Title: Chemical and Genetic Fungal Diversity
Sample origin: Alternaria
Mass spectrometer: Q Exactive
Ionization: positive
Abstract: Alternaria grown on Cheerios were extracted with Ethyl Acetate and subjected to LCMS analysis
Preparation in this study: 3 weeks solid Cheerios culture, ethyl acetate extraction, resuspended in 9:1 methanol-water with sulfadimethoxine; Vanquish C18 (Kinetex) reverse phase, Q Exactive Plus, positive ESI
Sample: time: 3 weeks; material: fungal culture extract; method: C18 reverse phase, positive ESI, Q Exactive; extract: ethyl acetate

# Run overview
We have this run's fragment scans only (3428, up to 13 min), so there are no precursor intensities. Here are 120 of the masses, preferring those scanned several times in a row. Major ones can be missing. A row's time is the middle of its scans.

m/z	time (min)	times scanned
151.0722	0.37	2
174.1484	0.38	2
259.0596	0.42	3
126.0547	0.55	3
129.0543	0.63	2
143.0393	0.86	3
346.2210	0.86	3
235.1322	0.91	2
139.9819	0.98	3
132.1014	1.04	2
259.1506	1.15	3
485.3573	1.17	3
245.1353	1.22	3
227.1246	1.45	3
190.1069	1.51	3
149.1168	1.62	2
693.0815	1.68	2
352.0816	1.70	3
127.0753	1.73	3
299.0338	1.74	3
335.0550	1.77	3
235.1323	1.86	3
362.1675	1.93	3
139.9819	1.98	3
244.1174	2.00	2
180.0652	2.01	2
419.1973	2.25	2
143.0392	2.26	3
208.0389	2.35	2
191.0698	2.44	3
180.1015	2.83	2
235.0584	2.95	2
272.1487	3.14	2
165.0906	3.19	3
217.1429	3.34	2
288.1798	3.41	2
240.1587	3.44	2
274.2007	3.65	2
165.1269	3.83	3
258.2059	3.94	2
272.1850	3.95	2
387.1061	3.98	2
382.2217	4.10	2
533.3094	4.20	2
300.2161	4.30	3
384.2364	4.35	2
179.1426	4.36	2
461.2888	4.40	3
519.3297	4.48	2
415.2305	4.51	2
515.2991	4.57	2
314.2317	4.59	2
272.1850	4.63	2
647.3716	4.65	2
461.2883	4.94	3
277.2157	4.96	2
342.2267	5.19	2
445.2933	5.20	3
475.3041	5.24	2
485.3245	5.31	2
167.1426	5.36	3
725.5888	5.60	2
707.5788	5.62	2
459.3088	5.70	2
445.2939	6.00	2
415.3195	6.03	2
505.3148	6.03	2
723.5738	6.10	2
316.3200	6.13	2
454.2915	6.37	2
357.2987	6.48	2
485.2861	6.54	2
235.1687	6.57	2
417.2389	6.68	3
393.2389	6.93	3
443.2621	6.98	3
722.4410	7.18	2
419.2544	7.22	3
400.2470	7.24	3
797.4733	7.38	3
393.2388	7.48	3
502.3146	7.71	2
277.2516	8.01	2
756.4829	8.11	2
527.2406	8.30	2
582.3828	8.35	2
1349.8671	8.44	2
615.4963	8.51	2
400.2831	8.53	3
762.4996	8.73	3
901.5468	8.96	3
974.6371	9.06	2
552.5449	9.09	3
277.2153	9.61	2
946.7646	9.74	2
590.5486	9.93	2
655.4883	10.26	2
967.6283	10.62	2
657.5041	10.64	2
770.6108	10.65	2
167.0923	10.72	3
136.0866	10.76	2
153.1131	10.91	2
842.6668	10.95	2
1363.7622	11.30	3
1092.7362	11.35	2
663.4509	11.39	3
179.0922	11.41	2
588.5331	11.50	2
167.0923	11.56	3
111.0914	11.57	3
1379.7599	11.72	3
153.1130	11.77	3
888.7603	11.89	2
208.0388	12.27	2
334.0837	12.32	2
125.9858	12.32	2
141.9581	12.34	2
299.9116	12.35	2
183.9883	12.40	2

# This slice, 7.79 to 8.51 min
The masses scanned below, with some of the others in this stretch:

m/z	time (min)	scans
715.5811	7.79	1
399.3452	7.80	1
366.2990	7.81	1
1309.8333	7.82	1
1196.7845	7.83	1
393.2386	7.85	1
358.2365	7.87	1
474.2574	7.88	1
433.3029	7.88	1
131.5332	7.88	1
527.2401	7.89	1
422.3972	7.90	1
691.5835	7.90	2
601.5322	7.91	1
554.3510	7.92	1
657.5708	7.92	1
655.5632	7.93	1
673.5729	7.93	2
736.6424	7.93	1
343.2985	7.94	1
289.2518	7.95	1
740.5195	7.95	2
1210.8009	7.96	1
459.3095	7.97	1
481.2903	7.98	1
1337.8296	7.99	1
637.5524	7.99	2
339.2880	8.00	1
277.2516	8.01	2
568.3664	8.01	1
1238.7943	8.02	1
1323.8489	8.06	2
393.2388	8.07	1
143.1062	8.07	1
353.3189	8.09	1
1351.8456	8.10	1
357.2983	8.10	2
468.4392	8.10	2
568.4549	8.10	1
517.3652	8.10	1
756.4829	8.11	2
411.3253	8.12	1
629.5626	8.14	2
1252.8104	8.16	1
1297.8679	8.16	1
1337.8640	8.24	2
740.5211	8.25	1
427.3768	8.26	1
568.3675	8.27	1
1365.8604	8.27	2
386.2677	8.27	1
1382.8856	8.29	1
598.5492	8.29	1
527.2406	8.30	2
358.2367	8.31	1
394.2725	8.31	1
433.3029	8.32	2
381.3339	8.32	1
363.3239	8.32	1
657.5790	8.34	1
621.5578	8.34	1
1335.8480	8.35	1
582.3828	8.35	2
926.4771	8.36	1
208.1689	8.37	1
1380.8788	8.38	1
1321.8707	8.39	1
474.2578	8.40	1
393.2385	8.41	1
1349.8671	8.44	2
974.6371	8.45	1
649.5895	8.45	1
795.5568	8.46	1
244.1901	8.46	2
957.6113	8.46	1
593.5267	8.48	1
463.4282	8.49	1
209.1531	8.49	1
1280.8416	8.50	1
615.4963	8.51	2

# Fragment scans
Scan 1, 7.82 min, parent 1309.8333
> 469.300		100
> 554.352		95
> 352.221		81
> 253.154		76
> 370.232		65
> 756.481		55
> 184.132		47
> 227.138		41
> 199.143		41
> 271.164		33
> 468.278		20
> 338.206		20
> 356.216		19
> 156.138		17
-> By mass alone: 156.138 C9H18NO+.

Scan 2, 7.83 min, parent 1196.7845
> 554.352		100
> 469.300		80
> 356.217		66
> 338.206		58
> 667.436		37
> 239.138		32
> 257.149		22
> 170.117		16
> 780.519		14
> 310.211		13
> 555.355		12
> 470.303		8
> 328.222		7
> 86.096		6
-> By mass alone: 170.117 C9H16NO2+, 86.096 C5H12N+.

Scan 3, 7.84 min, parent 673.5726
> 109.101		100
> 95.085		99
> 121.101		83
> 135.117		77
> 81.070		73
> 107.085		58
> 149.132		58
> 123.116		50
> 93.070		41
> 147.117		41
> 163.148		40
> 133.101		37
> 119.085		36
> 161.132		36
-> By mass alone: 163.148 C12H19+, 161.132 C12H17+, 149.132 C11H17+, 147.117 C11H15+, 135.117 C10H15+, 133.101 C10H13+, 119.085 C9H11+, 109.101 C8H13+, 107.085 C8H11+, 95.085 C7H11+, 93.070 C7H9+, 81.070 C6H9+.

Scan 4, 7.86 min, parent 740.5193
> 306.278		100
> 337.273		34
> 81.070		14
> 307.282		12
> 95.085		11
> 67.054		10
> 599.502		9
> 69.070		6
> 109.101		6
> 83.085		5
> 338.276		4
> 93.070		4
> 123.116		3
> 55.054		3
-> Likely formula C41H74NO8P ([M+H]+, ion C41H75NO8P+). Likely class: Glycerophospholipids.
Peaks:
m/z 599.502 C39H67O4+
m/z 337.273 C21H37O3+
m/z 306.278 C20H36NO+
m/z 109.101 C8H13+
m/z 95.085 C7H11+
m/z 83.085 C6H11+
m/z 81.070 C6H9+
m/z 69.070 C5H9+
m/z 67.054 C5H7+

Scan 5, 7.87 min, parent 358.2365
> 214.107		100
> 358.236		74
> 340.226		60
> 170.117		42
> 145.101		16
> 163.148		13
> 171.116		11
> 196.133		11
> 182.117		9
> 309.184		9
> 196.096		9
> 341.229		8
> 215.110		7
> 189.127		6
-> Neutral losses: H2O to 340.226. By mass alone: 171.116 C13H15+, 170.117 C9H16NO2+, 163.148 C12H19+, 145.101 C11H13+.

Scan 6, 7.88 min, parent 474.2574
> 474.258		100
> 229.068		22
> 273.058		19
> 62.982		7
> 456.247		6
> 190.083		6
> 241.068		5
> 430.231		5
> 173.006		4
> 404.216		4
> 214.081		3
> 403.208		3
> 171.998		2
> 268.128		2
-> Neutral losses: H2O to 456.247.

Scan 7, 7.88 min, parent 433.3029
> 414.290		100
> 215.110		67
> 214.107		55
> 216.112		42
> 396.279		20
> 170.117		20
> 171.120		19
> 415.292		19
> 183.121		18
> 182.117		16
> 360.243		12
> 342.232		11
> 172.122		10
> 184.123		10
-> By mass alone: 170.117 C9H16NO2+.

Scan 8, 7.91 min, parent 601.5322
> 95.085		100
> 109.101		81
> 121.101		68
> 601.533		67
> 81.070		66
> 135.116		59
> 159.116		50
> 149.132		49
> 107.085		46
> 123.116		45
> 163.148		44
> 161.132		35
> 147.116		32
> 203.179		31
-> Candidate ion formulas, none certain: C43H69O+ 0.89. Top candidate: [M+H]+ of C43H68O. If C43H69O+: fragment formulas: 203.179 C15H23+, 163.148 C12H19+, 161.132 C12H17+, 159.116 C12H15+, 149.132 C11H17+, 147.116 C11H15+, 135.116 C10H15+, 109.101 C8H13+, 107.085 C8H11+, 95.085 C7H11+, 81.070 C6H9+.

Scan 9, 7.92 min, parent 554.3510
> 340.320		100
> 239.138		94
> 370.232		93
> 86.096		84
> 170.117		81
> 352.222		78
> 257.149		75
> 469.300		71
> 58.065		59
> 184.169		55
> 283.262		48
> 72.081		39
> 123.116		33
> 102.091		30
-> By mass alone: 170.117 C9H16NO2+, 102.091 C5H12NO+, 86.096 C5H12N+, 72.081 C4H10N+, 58.065 C3H8N+.

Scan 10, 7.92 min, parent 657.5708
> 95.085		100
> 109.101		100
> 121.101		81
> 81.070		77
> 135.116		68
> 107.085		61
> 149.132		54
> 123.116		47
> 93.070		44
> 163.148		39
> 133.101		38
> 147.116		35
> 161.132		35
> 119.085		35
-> Candidate ion formulas, none certain: C45H73N2O+ 0.10; C43H78O2P+ 0.10. By mass alone: 163.148 C12H19+, 161.132 C12H17+, 149.132 C11H17+, 147.116 C11H15+, 135.116 C10H15+, 133.101 C10H13+, 119.085 C9H11+, 109.101 C8H13+, 107.085 C8H11+, 95.085 C7H11+, 93.070 C7H9+, 81.070 C6H9+.

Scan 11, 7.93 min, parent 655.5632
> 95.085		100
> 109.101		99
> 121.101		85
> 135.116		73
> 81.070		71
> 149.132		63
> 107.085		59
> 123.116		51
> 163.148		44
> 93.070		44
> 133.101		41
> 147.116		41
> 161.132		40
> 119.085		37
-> By mass alone: 163.148 C12H19+, 161.132 C12H17+, 149.132 C11H17+, 147.116 C11H15+, 135.116 C10H15+, 133.101 C10H13+, 119.085 C9H11+, 109.101 C8H13+, 107.085 C8H11+, 95.085 C7H11+, 93.070 C7H9+, 81.070 C6H9+.

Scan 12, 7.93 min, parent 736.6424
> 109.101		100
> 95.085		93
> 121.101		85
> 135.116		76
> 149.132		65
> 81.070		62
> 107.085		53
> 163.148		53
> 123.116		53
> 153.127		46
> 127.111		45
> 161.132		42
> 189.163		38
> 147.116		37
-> Best formula C45H82O6 as [M+NH4]+; not identified further.
Peaks:
m/z 189.163 C14H21+
m/z 163.148 C12H19+
m/z 161.132 C12H17+
m/z 153.127 C10H17O+
m/z 149.132 C11H17+
m/z 147.116 C11H15+
m/z 135.116 C10H15+
m/z 127.111 C8H15O+
m/z 109.101 C8H13+
m/z 107.085 C8H11+
m/z 95.085 C7H11+
m/z 81.070 C6H9+

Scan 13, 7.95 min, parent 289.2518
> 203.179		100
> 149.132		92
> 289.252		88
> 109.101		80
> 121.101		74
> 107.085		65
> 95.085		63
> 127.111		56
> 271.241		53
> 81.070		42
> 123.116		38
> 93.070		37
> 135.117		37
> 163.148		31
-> Ion formula C20H33O+; adduct and structure open.
Peaks:
m/z 289.252 C20H33O+ (precursor)
m/z 271.241 C20H31+
m/z 203.179 C15H23+
m/z 163.148 C12H19+
m/z 149.132 C11H17+
m/z 135.117 C10H15+
m/z 127.111 C8H15O+
m/z 109.101 C8H13+
m/z 107.085 C8H11+
m/z 95.085 C7H11+
m/z 93.070 C7H9+
m/z 81.070 C6H9+

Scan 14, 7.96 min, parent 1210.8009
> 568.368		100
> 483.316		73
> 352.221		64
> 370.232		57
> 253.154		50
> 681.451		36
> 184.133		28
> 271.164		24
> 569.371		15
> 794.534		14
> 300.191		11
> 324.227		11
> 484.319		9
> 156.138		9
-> By mass alone: 156.138 C9H18NO+.

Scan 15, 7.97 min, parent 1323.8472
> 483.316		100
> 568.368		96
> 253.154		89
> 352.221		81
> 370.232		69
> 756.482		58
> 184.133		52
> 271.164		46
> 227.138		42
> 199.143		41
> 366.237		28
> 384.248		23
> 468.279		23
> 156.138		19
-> By mass alone: 156.138 C9H18NO+.

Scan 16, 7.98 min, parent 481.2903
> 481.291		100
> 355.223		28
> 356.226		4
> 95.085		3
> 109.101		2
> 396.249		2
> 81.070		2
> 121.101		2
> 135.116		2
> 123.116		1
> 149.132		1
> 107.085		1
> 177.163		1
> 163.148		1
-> Likely formula C28H42O5 ([M+Na]+, ion C28H42NaO5+).
Peaks:
m/z 481.291 C28H42NaO5+ (precursor)
m/z 355.223 C21H32NaO3+
m/z 149.132 C11H17+
m/z 135.116 C10H15+
m/z 109.101 C8H13+
m/z 107.085 C8H11+
m/z 95.085 C7H11+
m/z 81.070 C6H9+

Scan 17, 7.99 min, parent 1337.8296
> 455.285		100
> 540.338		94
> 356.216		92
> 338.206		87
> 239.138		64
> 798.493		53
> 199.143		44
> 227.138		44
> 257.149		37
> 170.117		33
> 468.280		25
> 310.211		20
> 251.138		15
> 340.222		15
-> By mass alone: 170.117 C9H16NO2+.

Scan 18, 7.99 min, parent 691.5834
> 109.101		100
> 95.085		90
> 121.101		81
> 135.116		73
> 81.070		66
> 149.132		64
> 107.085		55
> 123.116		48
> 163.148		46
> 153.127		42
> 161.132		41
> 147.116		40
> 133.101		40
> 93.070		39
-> By mass alone: 163.148 C12H19+, 161.132 C12H17+, 153.127 C10H17O+, 149.132 C11H17+, 147.116 C11H15+, 135.116 C10H15+, 133.101 C10H13+, 109.101 C8H13+, 107.085 C8H11+, 95.085 C7H11+, 93.070 C7H9+, 81.070 C6H9+.

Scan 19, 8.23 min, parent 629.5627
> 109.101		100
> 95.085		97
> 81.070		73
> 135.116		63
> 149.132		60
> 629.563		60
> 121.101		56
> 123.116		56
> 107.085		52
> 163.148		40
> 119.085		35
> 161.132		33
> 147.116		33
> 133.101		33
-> Candidate ion formulas, none certain: C45H73O+ 0.83. Top candidate: [M+H]+ of C45H72O. If C45H73O+: assigned ions: 163.148 C12H19+, 161.132 C12H17+, 149.132 C11H17+, 147.116 C11H15+, 135.116 C10H15+, 133.101 C10H13+, 119.085 C9H11+, 109.101 C8H13+, 107.085 C8H11+, 95.085 C7H11+, 81.070 C6H9+.

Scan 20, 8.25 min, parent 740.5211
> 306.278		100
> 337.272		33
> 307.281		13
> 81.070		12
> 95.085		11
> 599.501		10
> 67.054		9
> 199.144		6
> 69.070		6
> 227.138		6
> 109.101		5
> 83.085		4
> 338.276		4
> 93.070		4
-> Likely formula C41H74NO8P ([M+H]+, ion C41H75NO8P+). Likely class: Glycerophospholipids.
Peaks:
m/z 599.501 C39H67O4+
m/z 337.272 C21H37O3+
m/z 306.278 C20H36NO+
m/z 109.101 C8H13+
m/z 95.085 C7H11+
m/z 83.085 C6H11+
m/z 81.070 C6H9+
m/z 69.070 C5H9+
m/z 67.054 C5H7+

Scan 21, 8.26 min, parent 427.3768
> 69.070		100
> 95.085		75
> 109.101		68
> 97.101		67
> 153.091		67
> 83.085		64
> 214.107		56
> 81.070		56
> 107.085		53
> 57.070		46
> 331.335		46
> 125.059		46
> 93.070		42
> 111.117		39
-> Likely formula C26H50O4 ([M+H]+, ion C26H51O4+).
Peaks:
m/z 331.335 C24H43+
m/z 153.091 C9H13O2+
m/z 125.059 C7H9O2+
m/z 111.117 C8H15+
m/z 109.101 C8H13+
m/z 107.085 C8H11+
m/z 97.101 C7H13+
m/z 95.085 C7H11+
m/z 93.070 C7H9+
m/z 83.085 C6H11+
m/z 81.070 C6H9+
m/z 69.070 C5H9+
m/z 57.070 C4H9+

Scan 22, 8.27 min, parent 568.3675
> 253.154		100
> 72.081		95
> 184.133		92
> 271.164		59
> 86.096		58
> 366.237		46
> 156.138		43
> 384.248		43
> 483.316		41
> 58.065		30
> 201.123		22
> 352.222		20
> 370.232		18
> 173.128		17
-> Candidate ion formulas, none certain: C28H50N5O7+ 0.12. By mass alone: 173.128 C8H17N2O2+, 156.138 C9H18NO+, 86.096 C5H12N+, 72.081 C4H10N+, 58.065 C3H8N+.

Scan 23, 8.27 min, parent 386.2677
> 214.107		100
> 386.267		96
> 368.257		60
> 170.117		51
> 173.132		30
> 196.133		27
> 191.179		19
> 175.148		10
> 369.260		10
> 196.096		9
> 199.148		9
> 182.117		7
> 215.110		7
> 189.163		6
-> Likely formula C24H35NO3 ([M+H]+, ion C24H36NO3+).
Peaks:
m/z 386.267 C24H36NO3+ (precursor)
m/z 368.257 C24H34NO2+
m/z 199.148 C15H19+
m/z 196.133 C11H18NO2+
m/z 196.096 C10H14NO3+
m/z 191.179 C14H23+
m/z 189.163 C14H21+
m/z 182.117 C10H16NO2+
m/z 175.148 C13H19+
m/z 173.132 C13H17+
m/z 170.117 C9H16NO2+

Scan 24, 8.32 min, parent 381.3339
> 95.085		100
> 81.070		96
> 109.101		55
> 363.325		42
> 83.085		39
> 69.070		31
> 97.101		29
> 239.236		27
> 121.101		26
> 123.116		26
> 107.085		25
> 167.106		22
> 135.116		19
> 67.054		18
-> A weak lead: FA 24:2;O, C24H44O3, [M+H]+.
Peaks:
m/z 363.325 C24H43O2+
m/z 239.236 C16H31O+
m/z 167.106 C10H15O2+
m/z 135.116 C10H15+
m/z 109.101 C8H13+
m/z 107.085 C8H11+
m/z 97.101 C7H13+
m/z 95.085 C7H11+
m/z 83.085 C6H11+
m/z 81.070 C6H9+
m/z 69.070 C5H9+
m/z 67.054 C5H7+

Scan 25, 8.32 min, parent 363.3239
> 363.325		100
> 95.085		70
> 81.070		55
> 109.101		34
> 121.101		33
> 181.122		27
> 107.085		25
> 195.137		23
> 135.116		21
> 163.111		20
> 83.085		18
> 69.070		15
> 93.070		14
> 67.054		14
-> Elutes with scan 24, and together they fit one molecule, C24H44O3, as [M+H]+ there and [M+H-H2O]+ here. The ion is then C24H43O2+.
Peaks:
m/z 363.325 C24H43O2+ (precursor)
m/z 195.137 C12H19O2+
m/z 181.122 C11H17O2+
m/z 163.111 C11H15O+
m/z 135.116 C10H15+
m/z 109.101 C8H13+
m/z 107.085 C8H11+
m/z 95.085 C7H11+
m/z 93.070 C7H9+
m/z 83.085 C6H11+
m/z 81.070 C6H9+
m/z 69.070 C5H9+
m/z 67.054 C5H7+

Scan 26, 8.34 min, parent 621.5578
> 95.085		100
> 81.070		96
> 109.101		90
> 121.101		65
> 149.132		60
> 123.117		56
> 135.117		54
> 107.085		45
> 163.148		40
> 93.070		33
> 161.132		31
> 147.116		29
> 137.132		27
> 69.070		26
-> Precursor ion composition C43H73O2+; no structure assigned.
Peaks:
m/z 163.148 C12H19+
m/z 161.132 C12H17+
m/z 149.132 C11H17+
m/z 147.116 C11H15+
m/z 137.132 C10H17+
m/z 135.117 C10H15+
m/z 109.101 C8H13+
m/z 107.085 C8H11+
m/z 95.085 C7H11+
m/z 93.070 C7H9+
m/z 81.070 C6H9+
m/z 69.070 C5H9+

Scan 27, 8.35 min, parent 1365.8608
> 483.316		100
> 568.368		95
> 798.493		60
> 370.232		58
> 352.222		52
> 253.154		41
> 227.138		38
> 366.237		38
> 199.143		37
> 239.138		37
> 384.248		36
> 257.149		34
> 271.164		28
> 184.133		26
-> Unknown.

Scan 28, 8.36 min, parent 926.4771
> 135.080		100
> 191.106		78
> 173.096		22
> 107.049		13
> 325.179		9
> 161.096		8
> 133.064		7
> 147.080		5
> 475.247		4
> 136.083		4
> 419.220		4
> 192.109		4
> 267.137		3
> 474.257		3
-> [M+NH4]+ of C57H64O10; best candidate, uncertain: CC(C)(c1ccc(OCC(O)COc2ccc(C(C)(C)c3ccc(OCC4CO4)cc3)cc2)cc1)c1ccc(OCC(O)COc2ccc(C(C)(C)c3ccc(OCC4CO4)cc3)cc2)cc1. Likely class: Benzene and substituted derivatives.
Candidates for C57H64O10 [M+NH4]+, with the chance of each:
CC(C)(c1ccc(OCC(O)COc2ccc(C(C)(C)c3ccc(OCC4CO4)cc3)cc2)cc1)c1ccc(OCC(O)COc2ccc(C(C)(C)c3ccc(OCC4CO4)cc3)cc2)cc1: 0.65
none of these: 0.35
Peaks:
m/z 475.247 C30H35O5+
m/z 325.179 C21H25O3+
m/z 191.106 C12H15O2+
m/z 173.096 C12H13O+
m/z 161.096 C11H13O+
m/z 147.080 C10H11O+
m/z 135.080 C9H11O+
m/z 133.064 C9H9O+
m/z 107.049 C7H7O+

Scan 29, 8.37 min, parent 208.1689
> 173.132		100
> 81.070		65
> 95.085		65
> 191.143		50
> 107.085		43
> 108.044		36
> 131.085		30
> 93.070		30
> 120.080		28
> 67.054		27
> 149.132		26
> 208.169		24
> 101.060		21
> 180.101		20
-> Ion formula C13H22NO+; adduct and structure open.
Peaks:
m/z 208.169 C13H22NO+ (precursor)
m/z 191.143 C13H19O+
m/z 173.132 C13H17+
m/z 149.132 C11H17+
m/z 131.085 C10H11+
m/z 120.080 C8H10N+
m/z 108.044 C6H6NO+
m/z 107.085 C8H11+
m/z 95.085 C7H11+
m/z 93.070 C7H9+
m/z 81.070 C6H9+
m/z 67.054 C5H7+

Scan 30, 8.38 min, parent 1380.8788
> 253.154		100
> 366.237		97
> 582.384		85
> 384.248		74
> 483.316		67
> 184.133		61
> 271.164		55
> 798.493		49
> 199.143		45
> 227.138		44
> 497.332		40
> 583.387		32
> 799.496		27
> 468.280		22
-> No annotation.

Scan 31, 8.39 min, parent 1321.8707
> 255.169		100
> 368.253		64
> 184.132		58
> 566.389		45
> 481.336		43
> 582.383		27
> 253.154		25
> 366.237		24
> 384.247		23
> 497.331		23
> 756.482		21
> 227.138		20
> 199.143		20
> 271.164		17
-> Ion formula probably C65H117N12O16+.
Peaks:
m/z 384.247 C19H34N3O5+
m/z 368.253 C19H34N3O4+
m/z 366.237 C19H32N3O4+
m/z 271.164 C13H23N2O4+
m/z 255.169 C13H23N2O3+
m/z 253.154 C13H21N2O3+
m/z 227.138 C11H19N2O3+
m/z 199.143 C10H19N2O2+
m/z 184.132 C10H18NO2+

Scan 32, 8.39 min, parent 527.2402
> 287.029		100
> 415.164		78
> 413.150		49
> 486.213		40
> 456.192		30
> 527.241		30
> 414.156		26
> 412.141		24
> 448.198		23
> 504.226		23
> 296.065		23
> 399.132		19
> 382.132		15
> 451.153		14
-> Unknown.

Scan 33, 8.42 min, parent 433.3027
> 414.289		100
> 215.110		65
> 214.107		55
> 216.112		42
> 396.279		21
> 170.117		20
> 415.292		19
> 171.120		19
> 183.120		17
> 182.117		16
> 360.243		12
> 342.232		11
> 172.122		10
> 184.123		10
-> By mass alone: 170.117 C9H16NO2+.

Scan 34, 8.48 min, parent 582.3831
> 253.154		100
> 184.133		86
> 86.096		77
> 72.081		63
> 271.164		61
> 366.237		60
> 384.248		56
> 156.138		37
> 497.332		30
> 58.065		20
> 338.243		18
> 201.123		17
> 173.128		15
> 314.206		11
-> Candidate ion formulas, none certain: C29H52N5O7+ 0.09. By mass alone: 173.128 C8H17N2O2+, 156.138 C9H18NO+, 86.096 C5H12N+, 72.081 C4H10N+, 58.065 C3H8N+.

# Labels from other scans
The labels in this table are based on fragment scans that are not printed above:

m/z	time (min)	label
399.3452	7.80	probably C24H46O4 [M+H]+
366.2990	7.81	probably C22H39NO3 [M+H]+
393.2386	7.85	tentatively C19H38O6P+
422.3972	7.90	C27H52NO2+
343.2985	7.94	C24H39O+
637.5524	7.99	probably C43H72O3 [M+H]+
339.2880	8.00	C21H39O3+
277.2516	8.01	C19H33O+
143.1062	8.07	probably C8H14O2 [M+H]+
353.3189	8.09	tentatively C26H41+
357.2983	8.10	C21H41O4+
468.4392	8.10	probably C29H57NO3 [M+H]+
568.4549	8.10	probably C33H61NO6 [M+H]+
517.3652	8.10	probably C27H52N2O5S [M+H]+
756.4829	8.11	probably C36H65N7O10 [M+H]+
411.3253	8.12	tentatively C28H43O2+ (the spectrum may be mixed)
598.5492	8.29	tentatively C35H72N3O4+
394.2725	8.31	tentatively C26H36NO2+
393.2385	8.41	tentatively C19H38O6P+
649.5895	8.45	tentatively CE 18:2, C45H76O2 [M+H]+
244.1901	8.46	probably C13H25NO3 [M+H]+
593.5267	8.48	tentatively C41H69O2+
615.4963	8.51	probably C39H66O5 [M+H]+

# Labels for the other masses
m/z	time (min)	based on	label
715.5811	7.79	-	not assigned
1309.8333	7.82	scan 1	not assigned
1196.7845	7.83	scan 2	not assigned
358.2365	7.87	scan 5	not assigned
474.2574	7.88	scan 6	not assigned
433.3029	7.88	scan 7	not assigned
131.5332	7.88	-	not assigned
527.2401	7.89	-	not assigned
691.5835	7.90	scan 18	not assigned
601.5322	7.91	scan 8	not assigned
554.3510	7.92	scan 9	not assigned
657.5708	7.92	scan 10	not assigned
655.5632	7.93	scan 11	not assigned
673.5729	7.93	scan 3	not assigned
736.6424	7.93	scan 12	probably C45H82O6 [M+NH4]+
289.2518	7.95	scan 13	C20H33O+
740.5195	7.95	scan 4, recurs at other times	probably C41H74NO8P [M+H]+ (perhaps background, or a peak's tail)
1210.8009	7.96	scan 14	not assigned
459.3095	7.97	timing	probably [M+H]+ of the molecule that gives 481.2903 (C28H42O5)
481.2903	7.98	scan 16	probably C28H42O5 [M+Na]+
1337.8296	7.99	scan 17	not assigned
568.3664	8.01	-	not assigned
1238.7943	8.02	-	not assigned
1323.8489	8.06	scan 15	not assigned
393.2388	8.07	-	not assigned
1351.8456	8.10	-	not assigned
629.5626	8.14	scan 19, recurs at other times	not assigned (perhaps background, or a peak's tail)
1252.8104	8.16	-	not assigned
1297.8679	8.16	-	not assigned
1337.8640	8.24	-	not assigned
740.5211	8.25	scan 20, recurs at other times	probably C41H74NO8P [M+H]+ (perhaps background, or a peak's tail)
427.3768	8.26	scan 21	probably C26H50O4 [M+H]+
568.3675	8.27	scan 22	not assigned
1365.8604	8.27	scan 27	not assigned
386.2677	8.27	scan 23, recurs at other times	probably C24H35NO3 [M+H]+ (perhaps background, or a peak's tail)
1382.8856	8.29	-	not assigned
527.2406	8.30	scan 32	not assigned
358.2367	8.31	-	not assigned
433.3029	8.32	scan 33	not assigned
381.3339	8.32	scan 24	tentatively FA 24:2;O, C24H44O3 [M+H]+
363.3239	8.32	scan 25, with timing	probably [M+H-H2O]+ of the molecule that gives 381.3339 (tentatively FA 24:2;O)
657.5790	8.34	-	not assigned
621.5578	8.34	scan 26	C43H73O2+
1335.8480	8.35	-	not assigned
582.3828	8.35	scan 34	not assigned
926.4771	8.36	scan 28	tentatively CC(C)(c1ccc(OCC(O)COc2ccc(C(C)(C)c3ccc(OCC4CO4)cc3)cc2)cc1)c1ccc(OCC(O)COc2ccc(C(C)(C)c3ccc(OCC4CO4)cc3)cc2)cc1, C57H64O10 [M+NH4]+, usually a lab contaminant
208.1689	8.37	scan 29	C13H22NO+
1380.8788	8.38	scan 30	not assigned
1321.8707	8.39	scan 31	tentatively C65H117N12O16+
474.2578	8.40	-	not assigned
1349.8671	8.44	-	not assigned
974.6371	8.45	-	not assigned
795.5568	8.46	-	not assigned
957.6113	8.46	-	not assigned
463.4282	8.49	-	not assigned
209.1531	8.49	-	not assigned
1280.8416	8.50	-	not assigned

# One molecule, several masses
- At 7.98 min, 2 masses probably come from one molecule, C28H42O5: 481.2903 [M+Na]+ and 459.3095 [M+H]+.
- At 8.32 min, 2 masses probably come from one molecule, tentatively FA 24:2;O (C24H44O3): 381.3339 [M+H]+ and 363.3239 [M+H-H2O]+.